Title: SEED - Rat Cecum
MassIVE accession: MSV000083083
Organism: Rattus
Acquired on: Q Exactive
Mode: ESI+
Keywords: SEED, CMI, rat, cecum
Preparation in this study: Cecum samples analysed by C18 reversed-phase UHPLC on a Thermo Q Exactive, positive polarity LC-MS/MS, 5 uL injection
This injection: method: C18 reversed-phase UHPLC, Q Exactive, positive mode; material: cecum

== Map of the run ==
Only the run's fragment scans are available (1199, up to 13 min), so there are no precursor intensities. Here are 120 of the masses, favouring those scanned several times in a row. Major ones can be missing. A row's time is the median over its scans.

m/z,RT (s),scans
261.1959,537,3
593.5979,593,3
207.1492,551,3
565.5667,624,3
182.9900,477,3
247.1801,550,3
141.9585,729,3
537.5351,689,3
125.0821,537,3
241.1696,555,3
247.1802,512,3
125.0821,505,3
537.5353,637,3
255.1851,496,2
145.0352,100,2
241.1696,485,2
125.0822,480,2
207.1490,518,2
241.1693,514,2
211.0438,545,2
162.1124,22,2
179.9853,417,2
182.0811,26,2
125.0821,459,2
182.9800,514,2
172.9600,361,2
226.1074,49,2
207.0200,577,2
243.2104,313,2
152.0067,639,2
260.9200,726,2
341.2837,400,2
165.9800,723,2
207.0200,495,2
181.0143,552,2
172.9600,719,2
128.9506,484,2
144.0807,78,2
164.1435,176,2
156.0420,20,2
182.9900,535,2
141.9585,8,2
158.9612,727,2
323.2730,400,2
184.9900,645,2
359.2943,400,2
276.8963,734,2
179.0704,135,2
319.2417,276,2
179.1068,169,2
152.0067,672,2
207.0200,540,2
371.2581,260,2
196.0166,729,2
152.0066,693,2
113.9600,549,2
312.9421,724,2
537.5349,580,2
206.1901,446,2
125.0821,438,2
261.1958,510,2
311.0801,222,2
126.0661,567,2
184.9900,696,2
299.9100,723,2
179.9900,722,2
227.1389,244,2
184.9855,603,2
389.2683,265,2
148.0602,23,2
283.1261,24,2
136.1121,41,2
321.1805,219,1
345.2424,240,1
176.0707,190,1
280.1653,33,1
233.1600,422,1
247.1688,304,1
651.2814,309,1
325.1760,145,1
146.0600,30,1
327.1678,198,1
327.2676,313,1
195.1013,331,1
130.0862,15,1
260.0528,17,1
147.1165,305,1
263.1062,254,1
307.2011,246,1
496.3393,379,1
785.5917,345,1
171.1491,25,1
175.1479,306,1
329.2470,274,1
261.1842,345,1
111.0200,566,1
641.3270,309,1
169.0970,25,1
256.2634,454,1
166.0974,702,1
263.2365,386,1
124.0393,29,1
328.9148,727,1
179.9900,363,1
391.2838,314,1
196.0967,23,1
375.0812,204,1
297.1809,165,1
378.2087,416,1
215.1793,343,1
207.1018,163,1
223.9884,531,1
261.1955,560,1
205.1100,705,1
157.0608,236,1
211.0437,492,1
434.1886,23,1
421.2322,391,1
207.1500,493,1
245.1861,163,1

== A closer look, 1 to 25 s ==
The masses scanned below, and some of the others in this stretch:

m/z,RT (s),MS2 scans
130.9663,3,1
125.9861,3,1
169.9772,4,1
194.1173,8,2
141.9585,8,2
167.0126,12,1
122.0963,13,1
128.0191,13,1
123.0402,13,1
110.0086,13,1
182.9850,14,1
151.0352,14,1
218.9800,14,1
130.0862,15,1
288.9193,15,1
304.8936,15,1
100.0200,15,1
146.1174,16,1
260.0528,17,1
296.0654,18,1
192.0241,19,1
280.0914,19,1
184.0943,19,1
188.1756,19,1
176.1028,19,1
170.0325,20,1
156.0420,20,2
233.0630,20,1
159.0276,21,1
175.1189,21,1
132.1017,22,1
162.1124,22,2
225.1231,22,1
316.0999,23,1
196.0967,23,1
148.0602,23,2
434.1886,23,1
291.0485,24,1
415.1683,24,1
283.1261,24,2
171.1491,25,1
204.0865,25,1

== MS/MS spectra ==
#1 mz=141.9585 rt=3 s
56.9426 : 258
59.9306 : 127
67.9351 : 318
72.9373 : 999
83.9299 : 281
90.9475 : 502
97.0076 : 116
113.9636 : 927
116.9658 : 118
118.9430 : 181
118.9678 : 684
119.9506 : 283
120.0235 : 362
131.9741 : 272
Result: Likely inorganic or metal-containing ion. Estimated probability 0.80.

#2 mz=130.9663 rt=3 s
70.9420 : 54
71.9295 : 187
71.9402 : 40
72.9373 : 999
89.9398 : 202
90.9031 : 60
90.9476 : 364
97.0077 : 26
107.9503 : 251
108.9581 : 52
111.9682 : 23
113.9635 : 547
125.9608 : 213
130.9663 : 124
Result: Likely inorganic or metal-containing ion. Estimated probability 0.80.

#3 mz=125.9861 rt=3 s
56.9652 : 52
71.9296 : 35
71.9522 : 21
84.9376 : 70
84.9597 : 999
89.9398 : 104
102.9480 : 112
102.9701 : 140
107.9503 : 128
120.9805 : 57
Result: Likely inorganic or metal-containing ion. Estimated probability 0.80.

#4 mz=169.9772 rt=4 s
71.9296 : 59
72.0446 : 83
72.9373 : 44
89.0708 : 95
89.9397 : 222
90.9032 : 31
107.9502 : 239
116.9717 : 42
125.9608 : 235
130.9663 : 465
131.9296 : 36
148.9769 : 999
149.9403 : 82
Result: Likely inorganic or metal-containing ion. Estimated probability 0.80.

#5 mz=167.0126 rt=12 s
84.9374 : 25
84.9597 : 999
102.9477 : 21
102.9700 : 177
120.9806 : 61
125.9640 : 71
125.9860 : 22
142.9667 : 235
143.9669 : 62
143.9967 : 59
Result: Likely inorganic or metal-containing ion. Estimated probability 0.80.

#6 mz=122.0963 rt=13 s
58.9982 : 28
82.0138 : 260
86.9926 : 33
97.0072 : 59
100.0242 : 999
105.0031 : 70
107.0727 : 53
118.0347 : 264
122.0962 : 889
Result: Best ion formula, uncertain: C8H12N+. Some main peaks are unassigned, so the spectrum may be mixed.

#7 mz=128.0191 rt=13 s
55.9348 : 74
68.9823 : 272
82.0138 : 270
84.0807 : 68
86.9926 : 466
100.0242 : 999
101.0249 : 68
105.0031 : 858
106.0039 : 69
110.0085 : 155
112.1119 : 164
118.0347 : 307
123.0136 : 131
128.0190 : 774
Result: Probably not a sample metabolite as such: magnesium adduct ion, MgC3H6NO3+. Estimated probability 0.73.

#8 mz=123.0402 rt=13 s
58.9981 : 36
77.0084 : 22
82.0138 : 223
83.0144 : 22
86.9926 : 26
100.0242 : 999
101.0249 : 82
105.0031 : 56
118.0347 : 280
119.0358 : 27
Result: Probably not a sample metabolite as such: magnesium adduct ion, MgC4H7N2O+. Estimated probability 0.89.

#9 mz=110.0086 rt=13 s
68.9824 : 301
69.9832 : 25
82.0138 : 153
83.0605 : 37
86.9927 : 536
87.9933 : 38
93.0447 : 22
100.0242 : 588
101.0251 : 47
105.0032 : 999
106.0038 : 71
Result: Probably not a sample metabolite as such: magnesium adduct ion, MgC3H4NO2+. Estimated probability 0.96.

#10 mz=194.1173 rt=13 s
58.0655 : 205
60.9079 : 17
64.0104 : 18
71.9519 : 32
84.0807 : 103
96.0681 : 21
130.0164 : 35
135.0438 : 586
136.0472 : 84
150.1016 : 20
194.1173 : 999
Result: Best ion formula, uncertain: C11H16NO2+. Estimated probability 0.66.
Candidates for C11H16NO2 [M]+, with the chance of each:
  (3-carboxyphenyl)methyl-trimethylazanium, C[N+](C)(C)Cc1cccc(C(=O)O)c1 0.47
  (4-carboxyphenyl)methyl-trimethylazanium, C[N+](C)(C)Cc1ccc(C(=O)O)cc1 0.05
  not listed 0.48
Assigned peaks:
  58.0655 = C3H8N+ loss of C8H8O2
  84.0807 = C5H10N+ loss of C6H6O2
  135.0438 = C8H7O2+ loss of C3H9N
  194.1173 = precursor

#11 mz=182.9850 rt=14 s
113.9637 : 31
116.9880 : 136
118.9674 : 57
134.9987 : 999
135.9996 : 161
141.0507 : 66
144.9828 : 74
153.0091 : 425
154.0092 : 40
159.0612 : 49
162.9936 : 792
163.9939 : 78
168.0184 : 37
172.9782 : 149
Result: Likely inorganic or metal-containing ion. This scan alone may not settle the call. Estimated probability 0.78.

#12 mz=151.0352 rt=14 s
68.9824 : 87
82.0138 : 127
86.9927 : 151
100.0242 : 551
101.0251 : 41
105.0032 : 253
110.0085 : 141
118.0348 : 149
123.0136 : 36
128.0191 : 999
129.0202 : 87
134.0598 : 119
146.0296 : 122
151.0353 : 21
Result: Probably not a sample metabolite as such: magnesium adduct ion, MgC5H7N2O2+. Estimated probability 0.79.

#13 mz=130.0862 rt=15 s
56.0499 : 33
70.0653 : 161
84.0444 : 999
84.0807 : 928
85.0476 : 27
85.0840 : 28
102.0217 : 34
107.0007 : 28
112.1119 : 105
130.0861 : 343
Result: Tentatively Pipecolic acid, O=C(O)C1CCCCN1 (C6H11NO2, [M+H]+). Estimated probability 0.69. Likely class: Carboxylic acids and derivatives.
Candidates for C6H11NO2 [M+H]+, with the chance of each:
  Pipecolic acid, O=C(O)C1CCCCN1 0.69
  not listed 0.31
Assigned peaks:
  70.0653 = C4H8N+ loss of C2H4O2
  84.0444 = C4H6NO+ loss of C2H6O
  84.0807 = C5H10N+ loss of CH2O2
  130.0861 = precursor

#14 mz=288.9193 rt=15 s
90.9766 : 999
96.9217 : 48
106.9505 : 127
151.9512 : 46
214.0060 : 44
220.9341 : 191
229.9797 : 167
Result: Likely inorganic or metal-containing ion. Estimated probability 0.80.

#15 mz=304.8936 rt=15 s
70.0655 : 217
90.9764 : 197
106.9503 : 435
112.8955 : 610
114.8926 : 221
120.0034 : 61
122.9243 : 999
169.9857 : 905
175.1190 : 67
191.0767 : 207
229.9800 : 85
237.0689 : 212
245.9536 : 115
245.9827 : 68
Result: Likely inorganic or metal-containing ion. Estimated probability 0.80.

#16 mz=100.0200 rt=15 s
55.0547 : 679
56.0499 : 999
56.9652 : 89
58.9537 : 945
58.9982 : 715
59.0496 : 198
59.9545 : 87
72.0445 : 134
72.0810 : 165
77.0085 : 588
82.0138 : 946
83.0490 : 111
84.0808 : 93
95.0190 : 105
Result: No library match. No confident formula.

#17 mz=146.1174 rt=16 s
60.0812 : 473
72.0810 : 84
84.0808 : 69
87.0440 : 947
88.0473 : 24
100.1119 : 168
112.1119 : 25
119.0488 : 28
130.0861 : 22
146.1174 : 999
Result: Ion formula C7H16NO2+; adduct and structure open. Estimated probability 1.00.
Assigned peaks:
  60.0812 = C3H10N+ loss of C4H6O2
  72.0810 = C4H10N+ loss of C3H6O2
  84.0808 = C5H10N+ loss of C2H6O2
  87.0440 = C4H7O2+ loss of C3H9N
  100.1119 = C6H14N+ loss of CH2O2
  146.1174 = precursor

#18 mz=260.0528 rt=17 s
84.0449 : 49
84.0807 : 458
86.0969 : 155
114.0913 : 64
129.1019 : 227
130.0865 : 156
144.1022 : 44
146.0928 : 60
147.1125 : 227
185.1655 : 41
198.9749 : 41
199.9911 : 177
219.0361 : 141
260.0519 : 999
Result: Best ion formula, uncertain: C11H11NNaO5+. Another ion of the same compound would help confirm this.

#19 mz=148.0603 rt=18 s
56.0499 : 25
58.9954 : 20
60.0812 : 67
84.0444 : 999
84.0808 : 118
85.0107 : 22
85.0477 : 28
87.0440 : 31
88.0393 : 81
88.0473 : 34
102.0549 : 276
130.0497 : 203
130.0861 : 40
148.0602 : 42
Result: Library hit: glutamic acid; C5H9NO4; [M+H]+; C(=O)(O)CCC(N)C(=O)O. Class: Organic acids and derivatives / Carboxylic acids and derivatives.
Assigned peaks:
  56.0499 = C3H6N+ loss of C2H4O4
  84.0444 = C4H6NO+ loss of CH2O2 + H2O
  102.0549 = C4H8NO2+ loss of CH2O2
  130.0497 = C5H8NO3+ loss of H2O
  148.0602 = precursor

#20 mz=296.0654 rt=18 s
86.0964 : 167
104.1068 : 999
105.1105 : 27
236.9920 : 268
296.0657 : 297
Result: C8H20NO6P, seen as [M+K]+; assigned to Glycero-3-phosphocholine, C[N+](C)(C)CCOP(=O)([O-])OCC(O)CO. Estimated probability 0.95. Likely class: Glycerophospholipids.
Candidates for C8H20NO6P [M+K]+, with the chance of each:
  Glycero-3-phosphocholine, C[N+](C)(C)CCOP(=O)([O-])OCC(O)CO 0.95
  not listed 0.05
Assigned peaks:
  86.0964 = C5H12N+
  104.1068 = C5H14NO+ choline
  236.9920 = C5H11KO6P+ from *CCOP(=O)([O-])OCC(O)CO
  296.0657 = precursor

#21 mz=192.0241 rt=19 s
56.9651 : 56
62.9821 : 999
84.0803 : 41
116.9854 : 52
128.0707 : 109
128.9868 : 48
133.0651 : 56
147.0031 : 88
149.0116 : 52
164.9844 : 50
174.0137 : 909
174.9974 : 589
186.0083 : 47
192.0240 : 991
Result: Appears at about the same time as scan 19, and together they fit one molecule, C5H9NO4, as [M+H]+ there and [M+2Na-H]+ here. From this scan alone: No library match. No confident formula. Losses from the precursor: NH3 to 174.9974, H2O to 174.0137, C5H7NO3 to 62.9821.

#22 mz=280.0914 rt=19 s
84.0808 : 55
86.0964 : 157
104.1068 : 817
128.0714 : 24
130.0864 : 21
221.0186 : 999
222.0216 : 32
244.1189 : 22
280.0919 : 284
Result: Elutes with scan 20, and together they fit one molecule, C8H20NO6P, as [M+K]+ there and [M+Na]+ here. C8H20NO6P, seen as [M+Na]+; assigned to Glycero-3-phosphocholine, C[N+](C)(C)CCOP(=O)([O-])OCC(O)CO. Estimated probability 0.98. Likely class: Glycerophospholipids.
Candidates for C8H20NO6P [M+Na]+, with the chance of each:
  Glycero-3-phosphocholine, C[N+](C)(C)CCOP(=O)([O-])OCC(O)CO 0.98
  not listed 0.02
Assigned peaks:
  84.0808 = C5H10N+
  86.0964 = C5H12N+ loss of C3H8NaO6P
  104.1068 = C5H14NO+ choline
  221.0186 = C5H11NaO6P+ from *CCOP(=O)([O-])OCC(O)CO
  280.0919 = precursor

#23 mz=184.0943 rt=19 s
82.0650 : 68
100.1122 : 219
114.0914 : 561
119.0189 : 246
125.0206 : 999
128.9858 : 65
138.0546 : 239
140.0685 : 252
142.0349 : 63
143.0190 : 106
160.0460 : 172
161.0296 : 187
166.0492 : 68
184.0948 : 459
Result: Tentatively Carnitine, C[N+](C)(C)CC(O)CC(=O)O (C7H15NO3, [M+Na]+). This scan alone may not settle the call. Estimated probability 0.64.
Candidates for C7H16NO3 [M+Na]+, with the chance of each:
  Carnitine, C[N+](C)(C)CC(O)CC(=O)O 0.64
  not listed 0.36
Assigned peaks:
  82.0650 = C5H8N+
  100.1122 = C6H14N+ loss of CHNaO3
  114.0914 = C6H12NO+ loss of CH3NaO2
  125.0206 = C4H6NaO3+ loss of C3H9N
  140.0685 = C5H11NNaO2+ loss of C2H4O
  184.0948 = precursor

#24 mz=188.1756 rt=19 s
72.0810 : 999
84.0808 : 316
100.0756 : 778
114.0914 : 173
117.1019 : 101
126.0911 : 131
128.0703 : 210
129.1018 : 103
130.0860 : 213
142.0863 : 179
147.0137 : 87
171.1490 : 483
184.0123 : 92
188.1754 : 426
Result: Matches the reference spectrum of N1-Acetylspermidine. Formula C9H21N3O, ion [M+H]+, structure CC(=O)NCCCNCCCCN. (Organic acids and derivatives > Carboximidic acids and derivatives).
Assigned peaks:
  72.0810 = C4H10N+ from *CCCCN
  84.0808 = C5H10N+ loss of C4H12N2O
  100.0756 = C5H10NO+ from *CCCNC(C)=O
  114.0914 = C6H12NO+ loss of C3H10N2
  117.1019 = C5H13N2O+ from *NCCCNC(C)=O
  129.1018 = C6H13N2O+ from *CNCCCNC(C)=O
  171.1490 = C9H19N2O+ loss of NH3
  188.1754 = precursor

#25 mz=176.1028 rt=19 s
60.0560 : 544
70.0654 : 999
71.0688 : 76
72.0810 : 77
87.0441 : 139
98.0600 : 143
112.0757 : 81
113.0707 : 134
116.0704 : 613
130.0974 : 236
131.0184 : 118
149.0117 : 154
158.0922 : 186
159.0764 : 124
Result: C6H14N3O3+; most likely C6H13N3O3 as [M+H]+. No structure assigned. Estimated probability 0.74.
Candidates for C6H13N3O3 [M+H]+, with the chance of each:
  Citrulline, NC(=O)NCCCC(N)C(=O)O 0.48
  5-Guanidino-2-hydroxypentanoic acid, N=C(N)NCCCC(O)C(=O)O 0.06
  not listed 0.46
Assigned peaks:
  70.0654 = C4H8N+ loss of C2H6N2O3
  72.0810 = C4H10N+ loss of C2H4N2O3
  87.0441 = C4H7O2+ loss of C2H7N3O
  98.0600 = C5H8NO+ loss of CH6N2O2
  113.0707 = C5H9N2O+ loss of CH5NO2
  116.0704 = C5H10NO2+ loss of CH4N2O
  130.0974 = C5H12N3O+ loss of CH2O2
  158.0922 = C6H12N3O2+ loss of H2O
  159.0764 = C6H11N2O3+ loss of NH3

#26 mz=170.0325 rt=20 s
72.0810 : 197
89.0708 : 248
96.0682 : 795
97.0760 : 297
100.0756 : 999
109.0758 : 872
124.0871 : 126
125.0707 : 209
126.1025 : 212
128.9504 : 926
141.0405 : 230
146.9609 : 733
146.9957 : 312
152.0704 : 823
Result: Likely inorganic or metal-containing ion. This scan alone may not settle the call. Estimated probability 0.78.

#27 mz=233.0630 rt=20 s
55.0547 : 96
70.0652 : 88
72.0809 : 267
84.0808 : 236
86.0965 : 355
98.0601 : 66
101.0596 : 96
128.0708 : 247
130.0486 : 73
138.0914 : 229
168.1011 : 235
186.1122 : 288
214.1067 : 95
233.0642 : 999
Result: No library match. No confident formula. Small ions: 128.0708 C6H10NO2+, 101.0596 C5H9O2+, 98.0601 C5H8NO+, 70.0652 C4H8N+, 55.0547 C4H7+.

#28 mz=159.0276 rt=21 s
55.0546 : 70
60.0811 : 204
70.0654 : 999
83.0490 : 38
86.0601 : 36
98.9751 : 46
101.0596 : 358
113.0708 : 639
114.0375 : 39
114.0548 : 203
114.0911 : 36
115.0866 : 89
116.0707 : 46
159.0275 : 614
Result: Best ion formula, uncertain: C5H4N4NaO+. Possibly formed in the source. Some main peaks are unassigned, so the spectrum may be mixed.

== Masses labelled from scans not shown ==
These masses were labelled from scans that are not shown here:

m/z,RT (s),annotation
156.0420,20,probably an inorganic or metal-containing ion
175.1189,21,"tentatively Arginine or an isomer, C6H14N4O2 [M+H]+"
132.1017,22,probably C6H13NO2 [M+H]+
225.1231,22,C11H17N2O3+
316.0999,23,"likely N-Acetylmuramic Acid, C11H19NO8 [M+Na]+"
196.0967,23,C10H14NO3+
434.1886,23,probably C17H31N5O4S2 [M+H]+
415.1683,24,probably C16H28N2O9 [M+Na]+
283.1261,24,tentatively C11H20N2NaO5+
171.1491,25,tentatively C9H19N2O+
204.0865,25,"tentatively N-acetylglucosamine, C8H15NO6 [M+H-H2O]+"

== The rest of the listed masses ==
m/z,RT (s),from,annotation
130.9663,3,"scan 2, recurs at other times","probably an inorganic or metal-containing ion (perhaps background, or a peak's tail)"
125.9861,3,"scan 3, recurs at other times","probably an inorganic or metal-containing ion (perhaps background, or a peak's tail)"
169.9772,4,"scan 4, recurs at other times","probably an inorganic or metal-containing ion (perhaps background, or a peak's tail)"
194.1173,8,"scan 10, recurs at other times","tentatively C11H16NO2+ (perhaps background, or a peak's tail)"
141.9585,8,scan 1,probably an inorganic or metal-containing ion
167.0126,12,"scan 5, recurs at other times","probably an inorganic or metal-containing ion (perhaps background, or a peak's tail)"
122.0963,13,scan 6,tentatively C8H12N+ (the spectrum may be mixed)
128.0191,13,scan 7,probably a magnesium adduct ion
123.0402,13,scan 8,probably a magnesium adduct ion
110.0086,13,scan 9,probably a magnesium adduct ion
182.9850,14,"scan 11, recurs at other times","probably an inorganic or metal-containing ion (perhaps background, or a peak's tail)"
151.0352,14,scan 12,probably a magnesium adduct ion
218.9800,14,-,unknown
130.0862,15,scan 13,"tentatively Pipecolic acid, C6H11NO2 [M+H]+"
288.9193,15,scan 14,probably an inorganic or metal-containing ion
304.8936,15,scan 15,probably an inorganic or metal-containing ion
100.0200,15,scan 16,unknown
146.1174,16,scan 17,C7H16NO2+
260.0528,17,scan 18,tentatively C11H11NNaO5+
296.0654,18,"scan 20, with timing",probably [M+K]+ of the molecule that gives 280.0914 (Glycero-3-phosphocholine)
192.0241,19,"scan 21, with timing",probably [M+2Na-H]+ of the molecule that gives 148.0602 (putatively glutamic acid)
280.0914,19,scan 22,"Glycero-3-phosphocholine, C8H20NO6P [M+Na]+"
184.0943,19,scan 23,"tentatively Carnitine, C7H15NO3 [M+Na]+"
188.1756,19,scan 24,"putatively N1-Acetylspermidine, C9H21N3O [M+H]+"
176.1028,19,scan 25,probably C6H13N3O3 [M+H]+
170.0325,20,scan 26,probably an inorganic or metal-containing ion
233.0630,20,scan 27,unknown
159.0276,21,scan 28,tentatively C5H4N4NaO+ (the spectrum may be mixed)
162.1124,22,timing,probably [M+H]+ of the molecule that gives 184.0943 (tentatively Carnitine)
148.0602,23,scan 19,"putatively glutamic acid, C5H9NO4 [M+H]+"
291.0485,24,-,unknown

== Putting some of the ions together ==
- At 19 s, 2 masses probably come from one molecule, Glycero-3-phosphocholine (C8H20NO6P): 280.0914 [M+Na]+ and 296.0654 [M+K]+.
- At 19 s, 2 masses probably come from one molecule, tentatively Carnitine (C7H15NO3): 184.0943 [M+Na]+ and 162.1124 [M+H]+.
- At 23 s, 2 masses probably come from one molecule, putatively glutamic acid (C5H9NO4): 148.0602 [M+H]+ and 192.0241 [M+2Na-H]+.